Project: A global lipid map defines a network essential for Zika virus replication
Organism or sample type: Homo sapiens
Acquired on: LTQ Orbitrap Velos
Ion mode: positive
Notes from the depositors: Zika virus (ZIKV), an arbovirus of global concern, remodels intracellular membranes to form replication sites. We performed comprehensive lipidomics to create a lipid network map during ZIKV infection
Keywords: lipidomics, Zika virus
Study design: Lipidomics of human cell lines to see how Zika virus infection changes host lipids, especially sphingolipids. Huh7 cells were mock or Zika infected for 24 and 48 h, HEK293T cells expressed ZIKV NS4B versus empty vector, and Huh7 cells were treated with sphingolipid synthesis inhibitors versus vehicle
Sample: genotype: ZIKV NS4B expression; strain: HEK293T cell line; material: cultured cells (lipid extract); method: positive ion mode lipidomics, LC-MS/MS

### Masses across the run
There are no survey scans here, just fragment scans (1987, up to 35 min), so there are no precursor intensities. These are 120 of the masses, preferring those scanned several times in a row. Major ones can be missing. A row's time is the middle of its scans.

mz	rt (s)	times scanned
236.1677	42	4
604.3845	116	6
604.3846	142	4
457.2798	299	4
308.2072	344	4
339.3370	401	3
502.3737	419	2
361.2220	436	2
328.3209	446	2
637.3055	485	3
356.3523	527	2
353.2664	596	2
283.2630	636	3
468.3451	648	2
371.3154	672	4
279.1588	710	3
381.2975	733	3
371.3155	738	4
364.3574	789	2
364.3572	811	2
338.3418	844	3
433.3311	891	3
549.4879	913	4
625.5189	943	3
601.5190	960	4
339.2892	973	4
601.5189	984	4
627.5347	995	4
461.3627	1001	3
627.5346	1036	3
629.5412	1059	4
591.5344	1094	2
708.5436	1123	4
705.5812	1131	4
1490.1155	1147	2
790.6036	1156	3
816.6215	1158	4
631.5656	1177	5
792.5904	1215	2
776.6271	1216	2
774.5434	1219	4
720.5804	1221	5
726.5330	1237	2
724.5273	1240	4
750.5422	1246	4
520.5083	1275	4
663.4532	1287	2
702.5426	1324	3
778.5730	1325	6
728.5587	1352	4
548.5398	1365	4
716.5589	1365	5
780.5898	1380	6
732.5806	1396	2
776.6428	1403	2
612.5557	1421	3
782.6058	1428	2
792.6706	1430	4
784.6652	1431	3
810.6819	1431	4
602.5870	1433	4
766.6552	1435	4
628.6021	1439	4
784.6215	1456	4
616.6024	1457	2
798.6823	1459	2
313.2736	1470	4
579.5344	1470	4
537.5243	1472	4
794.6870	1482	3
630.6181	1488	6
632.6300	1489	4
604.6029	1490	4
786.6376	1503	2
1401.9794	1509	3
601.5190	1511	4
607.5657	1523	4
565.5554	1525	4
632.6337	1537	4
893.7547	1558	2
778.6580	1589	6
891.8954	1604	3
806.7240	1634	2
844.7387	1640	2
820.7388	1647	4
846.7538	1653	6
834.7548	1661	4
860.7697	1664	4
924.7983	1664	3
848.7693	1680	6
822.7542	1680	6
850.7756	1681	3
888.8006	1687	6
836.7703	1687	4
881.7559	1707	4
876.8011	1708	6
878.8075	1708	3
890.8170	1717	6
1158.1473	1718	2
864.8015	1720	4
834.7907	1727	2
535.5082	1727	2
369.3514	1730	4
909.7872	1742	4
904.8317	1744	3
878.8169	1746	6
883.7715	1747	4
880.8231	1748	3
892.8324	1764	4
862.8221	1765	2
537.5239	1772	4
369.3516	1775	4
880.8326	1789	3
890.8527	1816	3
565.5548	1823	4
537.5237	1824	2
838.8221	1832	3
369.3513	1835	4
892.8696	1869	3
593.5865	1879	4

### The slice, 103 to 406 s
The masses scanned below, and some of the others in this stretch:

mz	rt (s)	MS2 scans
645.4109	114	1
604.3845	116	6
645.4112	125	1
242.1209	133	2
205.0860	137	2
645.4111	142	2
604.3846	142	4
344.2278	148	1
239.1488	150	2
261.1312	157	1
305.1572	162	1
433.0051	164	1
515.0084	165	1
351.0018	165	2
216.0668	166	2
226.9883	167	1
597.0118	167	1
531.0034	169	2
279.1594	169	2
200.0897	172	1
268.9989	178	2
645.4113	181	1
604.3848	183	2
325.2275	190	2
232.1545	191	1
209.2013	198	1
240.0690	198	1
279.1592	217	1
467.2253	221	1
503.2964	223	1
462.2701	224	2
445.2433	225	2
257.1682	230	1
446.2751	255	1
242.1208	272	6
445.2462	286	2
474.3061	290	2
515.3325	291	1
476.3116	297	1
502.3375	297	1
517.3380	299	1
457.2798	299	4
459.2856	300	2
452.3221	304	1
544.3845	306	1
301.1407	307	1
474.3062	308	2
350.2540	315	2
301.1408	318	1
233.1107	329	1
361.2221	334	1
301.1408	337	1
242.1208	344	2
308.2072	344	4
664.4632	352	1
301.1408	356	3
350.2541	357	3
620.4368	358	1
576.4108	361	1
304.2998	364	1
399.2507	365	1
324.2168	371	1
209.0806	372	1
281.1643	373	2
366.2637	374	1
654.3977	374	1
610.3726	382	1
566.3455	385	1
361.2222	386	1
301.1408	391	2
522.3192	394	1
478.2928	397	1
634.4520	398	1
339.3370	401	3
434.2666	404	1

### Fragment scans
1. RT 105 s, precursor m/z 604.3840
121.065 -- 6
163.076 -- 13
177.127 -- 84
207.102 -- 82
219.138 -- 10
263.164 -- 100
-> [M+NH4]+ of C34H50O8, probably Cc1cc(CCC(=O)OCCOCCOCCOC(=O)CCc2cc(C)c(O)c(C(C)(C)C)c2)cc(C(C)(C)C)c1O. Confidence 0.83. Likely class: Benzene and substituted derivatives.
Fragment ions:
121.065: C8H9O+
163.076: C10H11O2+
177.127: C12H17O+ (*Cc1cc(C)c(O)c(C(C)(C)C)c1)
207.102: C12H15O3+
219.138: C14H19O2+ (*C(=O)CCc1cc(C)c(O)c(C(C)(C)C)c1)
263.164: C16H23O3+ (*CCOC(=O)CCc1cc(C)c(O)c(C(C)(C)C)c1)
Ranked candidates for C34H50O8 [M+NH4]+:
Cc1cc(CCC(=O)OCCOCCOCCOC(=O)CCc2cc(C)c(O)c(C(C)(C)C)c2)cc(C(C)(C)C)c1O, p=83%
other, p=17%

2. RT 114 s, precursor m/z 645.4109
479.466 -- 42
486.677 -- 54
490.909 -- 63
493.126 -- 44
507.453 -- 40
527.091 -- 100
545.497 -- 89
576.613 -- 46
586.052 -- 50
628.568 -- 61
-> The ion is C36H57N2O8+. Another ion of the same compound would help confirm this. Much of the strong signal is not assigned to this ion.

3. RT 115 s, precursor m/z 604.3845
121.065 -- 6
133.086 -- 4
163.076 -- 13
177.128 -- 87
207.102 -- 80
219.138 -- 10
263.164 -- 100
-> [M+NH4]+ of C34H50O8, probably Cc1cc(CCC(=O)OCCOCCOCCOC(=O)CCc2cc(C)c(O)c(C(C)(C)C)c2)cc(C(C)(C)C)c1O. Confidence 0.83. Likely class: Benzene and substituted derivatives.
Fragment ions:
121.065: C8H9O+
163.076: C10H11O2+
177.128: C12H17O+ (*Cc1cc(C)c(O)c(C(C)(C)C)c1)
207.102: C12H15O3+
219.138: C14H19O2+ (*C(=O)CCc1cc(C)c(O)c(C(C)(C)C)c1)
263.164: C16H23O3+ (*CCOC(=O)CCc1cc(C)c(O)c(C(C)(C)C)c1)
Ranked candidates for C34H50O8 [M+NH4]+:
Cc1cc(CCC(=O)OCCOCCOCCOC(=O)CCc2cc(C)c(O)c(C(C)(C)C)c2)cc(C(C)(C)C)c1O, p=83%
other, p=17%

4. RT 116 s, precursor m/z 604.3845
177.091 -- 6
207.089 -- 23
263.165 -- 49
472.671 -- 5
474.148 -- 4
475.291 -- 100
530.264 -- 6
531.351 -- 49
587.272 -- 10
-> Ion formula probably C34H54NO8+.

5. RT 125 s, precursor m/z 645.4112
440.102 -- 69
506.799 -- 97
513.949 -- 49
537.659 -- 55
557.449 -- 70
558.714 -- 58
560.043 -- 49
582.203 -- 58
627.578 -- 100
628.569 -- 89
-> The ion is C36H57N2O8+. Another ion of the same compound would help confirm this. Much of the strong signal is not assigned to this ion.

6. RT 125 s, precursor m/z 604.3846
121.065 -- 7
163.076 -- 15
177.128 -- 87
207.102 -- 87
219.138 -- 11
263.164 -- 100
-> [M+NH4]+ of C34H50O8, probably Cc1cc(CCC(=O)OCCOCCOCCOC(=O)CCc2cc(C)c(O)c(C(C)(C)C)c2)cc(C(C)(C)C)c1O. Confidence 0.83. Likely class: Benzene and substituted derivatives.
Fragment ions:
121.065: C8H9O+
163.076: C10H11O2+
177.128: C12H17O+ (*Cc1cc(C)c(O)c(C(C)(C)C)c1)
207.102: C12H15O3+
219.138: C14H19O2+ (*C(=O)CCc1cc(C)c(O)c(C(C)(C)C)c1)
263.164: C16H23O3+ (*CCOC(=O)CCc1cc(C)c(O)c(C(C)(C)C)c1)
Ranked candidates for C34H50O8 [M+NH4]+:
Cc1cc(CCC(=O)OCCOCCOCCOC(=O)CCc2cc(C)c(O)c(C(C)(C)C)c2)cc(C(C)(C)C)c1O, p=83%
other, p=17%

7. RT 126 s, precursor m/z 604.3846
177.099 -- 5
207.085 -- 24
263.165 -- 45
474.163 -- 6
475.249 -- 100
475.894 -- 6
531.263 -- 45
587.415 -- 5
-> The ion is C34H54NO8+. A better scan would help confirm this. Much of the strong signal is not assigned to this ion.

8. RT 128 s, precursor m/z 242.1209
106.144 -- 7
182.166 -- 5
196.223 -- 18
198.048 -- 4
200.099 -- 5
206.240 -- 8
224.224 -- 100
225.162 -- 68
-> Ion formula probably C12H20NO2S+. A better scan would help confirm this. Much of the strong signal is not assigned to this ion.

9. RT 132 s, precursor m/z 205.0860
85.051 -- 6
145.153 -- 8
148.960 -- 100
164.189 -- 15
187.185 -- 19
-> Reads as inorganic or metal-containing ion. A better scan would help confirm this. Confidence 0.72.

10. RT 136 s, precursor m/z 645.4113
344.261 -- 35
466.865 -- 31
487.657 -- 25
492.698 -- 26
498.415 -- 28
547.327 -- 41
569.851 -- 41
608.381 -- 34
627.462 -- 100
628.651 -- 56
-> The ion is C36H57N2O8+. Another ion of the same compound would help confirm this. Much of the strong signal is not assigned to this ion.

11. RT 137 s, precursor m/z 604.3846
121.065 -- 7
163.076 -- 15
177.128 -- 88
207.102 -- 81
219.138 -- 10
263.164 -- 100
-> [M+NH4]+ of C34H50O8, probably Cc1cc(CCC(=O)OCCOCCOCCOC(=O)CCc2cc(C)c(O)c(C(C)(C)C)c2)cc(C(C)(C)C)c1O. Confidence 0.83. Likely class: Benzene and substituted derivatives.
Fragment ions:
121.065: C8H9O+
163.076: C10H11O2+
177.128: C12H17O+ (*Cc1cc(C)c(O)c(C(C)(C)C)c1)
207.102: C12H15O3+
219.138: C14H19O2+ (*C(=O)CCc1cc(C)c(O)c(C(C)(C)C)c1)
263.164: C16H23O3+ (*CCOC(=O)CCc1cc(C)c(O)c(C(C)(C)C)c1)
Ranked candidates for C34H50O8 [M+NH4]+:
Cc1cc(CCC(=O)OCCOCCOCCOC(=O)CCc2cc(C)c(O)c(C(C)(C)C)c2)cc(C(C)(C)C)c1O, p=83%
other, p=17%

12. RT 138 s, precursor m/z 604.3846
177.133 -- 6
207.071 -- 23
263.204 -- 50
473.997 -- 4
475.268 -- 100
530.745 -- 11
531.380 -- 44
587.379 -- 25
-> The ion is C34H54NO8+. A better scan would help confirm this.

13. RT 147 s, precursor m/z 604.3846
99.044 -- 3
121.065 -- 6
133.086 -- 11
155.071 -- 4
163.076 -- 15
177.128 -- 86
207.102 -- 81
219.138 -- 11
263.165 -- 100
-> [M+NH4]+ of C34H50O8, probably Cc1cc(CCC(=O)OCCOCCOCCOC(=O)CCc2cc(C)c(O)c(C(C)(C)C)c2)cc(C(C)(C)C)c1O. Confidence 0.82. Likely class: Benzene and substituted derivatives.
Fragment ions:
121.065: C8H9O+
163.076: C10H11O2+
177.128: C12H17O+ (*Cc1cc(C)c(O)c(C(C)(C)C)c1)
207.102: C12H15O3+
219.138: C14H19O2+ (*C(=O)CCc1cc(C)c(O)c(C(C)(C)C)c1)
263.165: C16H23O3+ (*CCOC(=O)CCc1cc(C)c(O)c(C(C)(C)C)c1)
Ranked candidates for C34H50O8 [M+NH4]+:
Cc1cc(CCC(=O)OCCOCCOCCOC(=O)CCc2cc(C)c(O)c(C(C)(C)C)c2)cc(C(C)(C)C)c1O, p=82%
other, p=18%

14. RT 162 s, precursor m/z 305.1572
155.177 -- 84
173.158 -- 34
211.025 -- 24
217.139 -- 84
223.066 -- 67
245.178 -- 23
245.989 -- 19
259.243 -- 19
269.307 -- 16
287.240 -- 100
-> Ion formula probably C12H26NaO7+. The call may need more than this one scan. Much of the strong signal is not assigned to this ion.

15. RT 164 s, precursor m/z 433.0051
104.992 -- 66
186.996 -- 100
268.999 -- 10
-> Likely salt cluster ion: C10H15O10Na6+. Confidence 0.87.

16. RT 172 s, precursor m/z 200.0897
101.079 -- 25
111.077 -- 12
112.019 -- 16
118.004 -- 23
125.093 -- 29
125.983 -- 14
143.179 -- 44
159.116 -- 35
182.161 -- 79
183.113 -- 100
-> No formula scored well. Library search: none.

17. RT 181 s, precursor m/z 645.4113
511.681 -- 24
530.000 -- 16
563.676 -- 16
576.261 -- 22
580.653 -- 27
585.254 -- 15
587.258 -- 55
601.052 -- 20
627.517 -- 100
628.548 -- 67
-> The ion is C36H57N2O8+. Another ion of the same compound would help confirm this. Much of the strong signal is not assigned to this ion.

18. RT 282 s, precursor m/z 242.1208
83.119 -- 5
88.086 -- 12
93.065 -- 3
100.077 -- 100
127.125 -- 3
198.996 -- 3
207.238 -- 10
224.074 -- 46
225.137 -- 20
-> Likely formula C12H19NO2S ([M+H]+, ion C12H20NO2S+). Confidence 0.71.
Fragment ions:
100.077: C5H10NO+

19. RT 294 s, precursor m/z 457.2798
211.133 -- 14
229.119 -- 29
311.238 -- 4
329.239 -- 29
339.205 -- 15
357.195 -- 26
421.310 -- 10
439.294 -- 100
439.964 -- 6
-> Ion formula probably C24H41O8+. A better scan would help confirm this. Much of the strong signal is not assigned to this ion.

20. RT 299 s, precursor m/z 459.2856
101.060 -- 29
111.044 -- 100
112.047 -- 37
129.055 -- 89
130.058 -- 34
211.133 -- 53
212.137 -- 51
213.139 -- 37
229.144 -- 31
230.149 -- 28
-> Low-mass fragments fit 129.055 C6H9O3+, 111.044 C6H7O2+, 101.060 C5H9O2+. Ranked ion formulas (unconfirmed): C26H39N2O5+, score 0.37. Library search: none.

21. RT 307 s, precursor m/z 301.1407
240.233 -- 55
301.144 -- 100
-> The ion is C16H22NaO4+. Another ion of the same compound would help confirm this.

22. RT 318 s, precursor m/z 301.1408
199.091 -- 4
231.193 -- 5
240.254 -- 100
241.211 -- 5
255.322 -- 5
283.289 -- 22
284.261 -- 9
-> The ion is C16H22NaO4+. Another ion of the same compound would help confirm this. Much of the strong signal is not assigned to this ion.

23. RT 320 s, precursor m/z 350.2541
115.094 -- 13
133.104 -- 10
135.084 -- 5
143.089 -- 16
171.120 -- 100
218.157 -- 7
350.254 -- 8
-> Ranked ion formulas (unconfirmed): C18H40NOS2+, score 0.39. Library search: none.

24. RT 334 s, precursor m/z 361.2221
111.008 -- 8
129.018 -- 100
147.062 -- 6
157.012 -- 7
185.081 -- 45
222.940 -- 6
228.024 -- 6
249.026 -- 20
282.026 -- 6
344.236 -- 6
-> Low-mass fragments fit 129.018 C5H5O4+, 111.008 C5H3O3+. No formula scored well. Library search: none.

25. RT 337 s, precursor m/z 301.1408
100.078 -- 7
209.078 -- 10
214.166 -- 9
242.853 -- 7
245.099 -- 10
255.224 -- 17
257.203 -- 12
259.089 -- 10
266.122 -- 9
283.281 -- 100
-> The ion is C16H22NaO4+. Another ion of the same compound would help confirm this. Much of the strong signal is not assigned to this ion.

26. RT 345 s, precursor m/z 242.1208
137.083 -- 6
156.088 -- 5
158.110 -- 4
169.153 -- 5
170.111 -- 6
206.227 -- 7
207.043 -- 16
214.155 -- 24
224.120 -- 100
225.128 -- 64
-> Ion formula probably C12H20NO2S+. A better scan would help confirm this. Much of the strong signal is not assigned to this ion.

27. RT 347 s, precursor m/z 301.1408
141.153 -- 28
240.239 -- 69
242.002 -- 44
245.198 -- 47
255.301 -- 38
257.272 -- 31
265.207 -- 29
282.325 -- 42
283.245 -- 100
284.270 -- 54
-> The ion is C16H22NaO4+. Another ion of the same compound would help confirm this. Much of the strong signal is not assigned to this ion.

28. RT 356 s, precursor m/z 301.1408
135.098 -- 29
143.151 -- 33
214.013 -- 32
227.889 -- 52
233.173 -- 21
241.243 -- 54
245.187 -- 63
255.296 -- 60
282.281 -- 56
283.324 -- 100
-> The ion is C16H22NaO4+. Another ion of the same compound would help confirm this. Much of the strong signal is not assigned to this ion.

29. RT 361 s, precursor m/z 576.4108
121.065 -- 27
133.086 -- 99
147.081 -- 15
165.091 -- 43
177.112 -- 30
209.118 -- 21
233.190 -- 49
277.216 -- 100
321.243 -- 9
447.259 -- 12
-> Tentatively Anapoe-X-114, CC(C)(C)CC(C)(C)c1ccc(OCCOCCOCCOCCOCCOCCOCCOCCO)cc1 (C30H54O9, [M+NH4]+). Confidence 0.61. Likely class: Benzene and substituted derivatives.
Fragment ions:
121.065: C8H9O+
133.086: C6H13O3+
147.081: C10H11O+
165.091: C10H13O2+
177.112: C8H17O4+
209.118: C12H17O3+
233.190: C16H25O+
277.216: C18H29O2+
447.259: C22H39O9+
Ranked candidates for C30H54O9 [M+NH4]+:
Anapoe-X-114, CC(C)(C)CC(C)(C)c1ccc(OCCOCCOCCOCCOCCOCCOCCOCCO)cc1, p=61%
other, p=39%

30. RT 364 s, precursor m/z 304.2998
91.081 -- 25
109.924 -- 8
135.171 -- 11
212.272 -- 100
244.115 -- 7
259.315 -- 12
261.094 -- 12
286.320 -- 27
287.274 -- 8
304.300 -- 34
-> Ion formula probably C21H38N+. A better scan would help confirm this. Much of the strong signal is not assigned to this ion.

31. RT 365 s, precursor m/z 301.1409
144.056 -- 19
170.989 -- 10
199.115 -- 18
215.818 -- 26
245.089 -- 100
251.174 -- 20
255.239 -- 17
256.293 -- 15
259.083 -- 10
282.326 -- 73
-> The ion is C16H22NaO4+. Another ion of the same compound would help confirm this. Much of the strong signal is not assigned to this ion.

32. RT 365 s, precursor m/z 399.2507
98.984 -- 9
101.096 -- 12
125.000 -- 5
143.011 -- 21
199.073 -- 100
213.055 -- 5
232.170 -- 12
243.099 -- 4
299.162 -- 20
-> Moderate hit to Tri(butoxyethyl)phosphate, CCCCOCCOP(=O)(OCCOCCCC)OCCOCCCC; C18H39O7P as [M+H]+. The formula is firmer than the structure. (Organic acids and derivatives > Organic phosphoric acids and derivatives).
Fragment ions:
98.984: H4O4P+
101.096: C6H13O+
125.000: C2H6O4P+
143.011: C2H8O5P+
199.073: C6H16O5P+
243.099: C8H20O6P+
299.162: C12H28O6P+

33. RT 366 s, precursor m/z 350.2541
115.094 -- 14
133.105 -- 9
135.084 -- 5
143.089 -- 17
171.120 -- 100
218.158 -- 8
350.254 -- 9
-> Ranked ion formulas (unconfirmed): C18H40NOS2+, score 0.18. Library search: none.

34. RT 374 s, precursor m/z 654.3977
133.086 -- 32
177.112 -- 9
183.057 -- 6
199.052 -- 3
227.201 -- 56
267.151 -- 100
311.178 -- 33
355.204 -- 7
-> Ranked ion formulas (unconfirmed): C31H61NO11P+, score 0.56. Assuming C31H61NO11P+: assigned product ions: 355.204 C19H32O4P+, 311.178 C17H28O3P+, 227.201 C14H27O2+, 177.112 C8H17O4+, 133.086 C6H13O3+. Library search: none.

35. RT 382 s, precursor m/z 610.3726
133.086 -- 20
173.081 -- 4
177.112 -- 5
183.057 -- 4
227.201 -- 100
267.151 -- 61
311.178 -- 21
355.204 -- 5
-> Low-mass fragments fit 133.086 C6H13O3+. Ranked ion formulas (unconfirmed): C29H57NO10P+, score 0.28. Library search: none.

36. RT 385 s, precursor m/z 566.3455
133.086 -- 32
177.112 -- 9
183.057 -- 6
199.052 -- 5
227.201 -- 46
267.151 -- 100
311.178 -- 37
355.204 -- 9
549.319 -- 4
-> Ranked ion formulas (unconfirmed): C27H53NO9P+, score 0.84. The first would be C27H52NO9P as [M+H]+. Assuming C27H53NO9P+: fragments: 549.319 C27H50O9P+, 311.178 C17H28O3P+, 227.201 C14H27O2+, 199.052 C9H12O3P+, 177.112 C8H17O4+, 133.086 C6H13O3+. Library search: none.

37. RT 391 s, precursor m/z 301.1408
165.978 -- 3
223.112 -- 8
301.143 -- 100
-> Likely formula C16H22O4 ([M+Na]+, ion C16H22NaO4+). Confidence 0.72.
Fragment ions:
223.112: C16H15O+
301.143: precursor
Ranked candidates for C16H22O4 [M+Na]+:
Dibutyl phthalate, CCCCOC(=O)c1ccccc1C(=O)OCCCC, p=18%
other, p=82%

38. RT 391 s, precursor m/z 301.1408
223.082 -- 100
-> Ion formula probably C16H22NaO4+. A better scan would help confirm this. Much of the strong signal is not assigned to this ion.

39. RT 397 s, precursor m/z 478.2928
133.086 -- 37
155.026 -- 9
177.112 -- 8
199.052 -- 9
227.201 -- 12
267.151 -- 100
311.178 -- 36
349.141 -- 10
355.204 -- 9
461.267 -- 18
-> Ion formula probably C24H45ClNO6+. Much of the strong signal is not assigned to this ion.

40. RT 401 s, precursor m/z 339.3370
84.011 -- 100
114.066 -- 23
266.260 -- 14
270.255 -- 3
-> The ion is C21H43N2O+. A better scan would help confirm this. Much of the strong signal is not assigned to this ion.

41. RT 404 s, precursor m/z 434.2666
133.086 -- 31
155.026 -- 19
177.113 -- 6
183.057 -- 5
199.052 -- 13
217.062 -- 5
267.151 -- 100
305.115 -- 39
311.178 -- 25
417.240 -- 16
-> Likely formula C22H37ClO5 ([M+NH4]+, ion C22H41ClNO5+).

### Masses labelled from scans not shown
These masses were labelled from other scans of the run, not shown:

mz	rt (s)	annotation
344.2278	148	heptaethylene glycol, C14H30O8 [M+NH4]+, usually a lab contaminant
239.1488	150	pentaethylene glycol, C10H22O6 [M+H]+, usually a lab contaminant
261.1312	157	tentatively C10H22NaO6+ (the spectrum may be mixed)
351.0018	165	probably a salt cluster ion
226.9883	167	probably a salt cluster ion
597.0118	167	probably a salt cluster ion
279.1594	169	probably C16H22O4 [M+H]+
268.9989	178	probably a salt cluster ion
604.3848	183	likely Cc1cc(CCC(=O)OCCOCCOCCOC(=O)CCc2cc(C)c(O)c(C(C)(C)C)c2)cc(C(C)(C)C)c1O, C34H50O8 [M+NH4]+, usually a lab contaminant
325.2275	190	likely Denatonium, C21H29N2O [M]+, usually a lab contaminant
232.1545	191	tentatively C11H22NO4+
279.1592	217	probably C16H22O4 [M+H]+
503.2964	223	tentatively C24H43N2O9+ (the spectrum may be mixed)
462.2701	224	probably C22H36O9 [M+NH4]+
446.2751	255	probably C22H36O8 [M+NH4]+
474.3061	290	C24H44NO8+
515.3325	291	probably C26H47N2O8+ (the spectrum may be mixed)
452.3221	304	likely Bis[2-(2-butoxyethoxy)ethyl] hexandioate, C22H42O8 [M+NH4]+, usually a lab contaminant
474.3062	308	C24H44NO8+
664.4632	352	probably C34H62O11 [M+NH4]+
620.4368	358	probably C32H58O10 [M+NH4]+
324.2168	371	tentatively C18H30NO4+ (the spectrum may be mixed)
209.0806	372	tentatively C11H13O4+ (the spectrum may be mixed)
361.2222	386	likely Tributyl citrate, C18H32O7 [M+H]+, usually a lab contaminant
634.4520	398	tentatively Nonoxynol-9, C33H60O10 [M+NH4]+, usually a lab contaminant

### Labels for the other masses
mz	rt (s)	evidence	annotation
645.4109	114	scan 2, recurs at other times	probably C36H57N2O8+ (the spectrum may be mixed) (perhaps background, or a peak's tail)
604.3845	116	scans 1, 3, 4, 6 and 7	likely Cc1cc(CCC(=O)OCCOCCOCCOC(=O)CCc2cc(C)c(O)c(C(C)(C)C)c2)cc(C(C)(C)C)c1O, C34H50O8 [M+NH4]+, usually a lab contaminant
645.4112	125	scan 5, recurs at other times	probably C36H57N2O8+ (the spectrum may be mixed) (perhaps background, or a peak's tail)
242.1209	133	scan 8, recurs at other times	tentatively C12H20NO2S+ (the spectrum may be mixed) (perhaps background, or a peak's tail)
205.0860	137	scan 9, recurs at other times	probably an inorganic or metal-containing ion (perhaps background, or a peak's tail)
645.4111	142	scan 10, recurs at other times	probably C36H57N2O8+ (the spectrum may be mixed) (perhaps background, or a peak's tail)
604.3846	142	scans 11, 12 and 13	likely Cc1cc(CCC(=O)OCCOCCOCCOC(=O)CCc2cc(C)c(O)c(C(C)(C)C)c2)cc(C(C)(C)C)c1O, C34H50O8 [M+NH4]+, usually a lab contaminant
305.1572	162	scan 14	tentatively C12H26NaO7+ (the spectrum may be mixed)
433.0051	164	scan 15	probably a salt cluster ion
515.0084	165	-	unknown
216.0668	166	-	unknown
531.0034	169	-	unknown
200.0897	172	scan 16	unknown
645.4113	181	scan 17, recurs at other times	probably C36H57N2O8+ (the spectrum may be mixed) (perhaps background, or a peak's tail)
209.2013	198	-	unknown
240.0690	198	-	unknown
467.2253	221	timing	probably [M+Na]+ of the molecule that gives 462.2701 (C22H36O9)
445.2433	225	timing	probably [M+H]+ of the molecule that gives 462.2701 (C22H36O9)
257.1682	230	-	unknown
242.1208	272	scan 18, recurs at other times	probably C12H19NO2S [M+H]+ (perhaps background, or a peak's tail)
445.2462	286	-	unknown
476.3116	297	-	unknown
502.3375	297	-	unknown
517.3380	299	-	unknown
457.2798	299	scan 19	tentatively C24H41O8+ (the spectrum may be mixed)
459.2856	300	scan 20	unknown
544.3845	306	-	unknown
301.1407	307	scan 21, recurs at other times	probably C16H22NaO4+ (perhaps background, or a peak's tail)
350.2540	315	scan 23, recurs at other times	unknown (perhaps background, or a peak's tail)
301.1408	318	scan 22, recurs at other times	probably C16H22NaO4+ (the spectrum may be mixed) (perhaps background, or a peak's tail)
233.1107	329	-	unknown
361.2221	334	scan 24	unknown
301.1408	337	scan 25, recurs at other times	probably C16H22NaO4+ (the spectrum may be mixed) (perhaps background, or a peak's tail)
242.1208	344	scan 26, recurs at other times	tentatively C12H20NO2S+ (the spectrum may be mixed) (perhaps background, or a peak's tail)
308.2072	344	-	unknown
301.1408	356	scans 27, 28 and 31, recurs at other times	probably C16H22NaO4+ (the spectrum may be mixed) (perhaps background, or a peak's tail)
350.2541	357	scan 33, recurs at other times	unknown (perhaps background, or a peak's tail)
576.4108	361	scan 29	tentatively Anapoe-X-114, C30H54O9 [M+NH4]+, usually a lab contaminant
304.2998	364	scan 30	tentatively C21H38N+ (the spectrum may be mixed)
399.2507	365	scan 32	tentatively Tri(butoxyethyl)phosphate or an isomer, C18H39O7P [M+H]+, usually a lab contaminant
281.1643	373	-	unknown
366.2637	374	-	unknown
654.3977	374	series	probably an ethoxylated polymer, one of a series with steps of C2H4O
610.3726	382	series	probably an ethoxylated polymer, one of a series with steps of C2H4O
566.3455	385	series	probably an ethoxylated polymer, one of a series with steps of C2H4O
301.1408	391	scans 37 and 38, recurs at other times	probably C16H22O4 [M+Na]+ (perhaps background, or a peak's tail)
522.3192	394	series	probably an ethoxylated polymer, one of a series with steps of C2H4O
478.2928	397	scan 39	tentatively C24H45ClNO6+ (the spectrum may be mixed), in a PEG-type series, so probably a contaminant
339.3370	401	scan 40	probably C21H43N2O+ (the spectrum may be mixed)
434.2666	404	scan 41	probably C22H37ClO5 [M+NH4]+, in a PEG-type series, so probably a contaminant

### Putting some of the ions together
- At 224 s, 3 masses probably come from one molecule, C22H36O9: 462.2701 [M+NH4]+, 445.2433 [M+H]+ and 467.2253 [M+Na]+.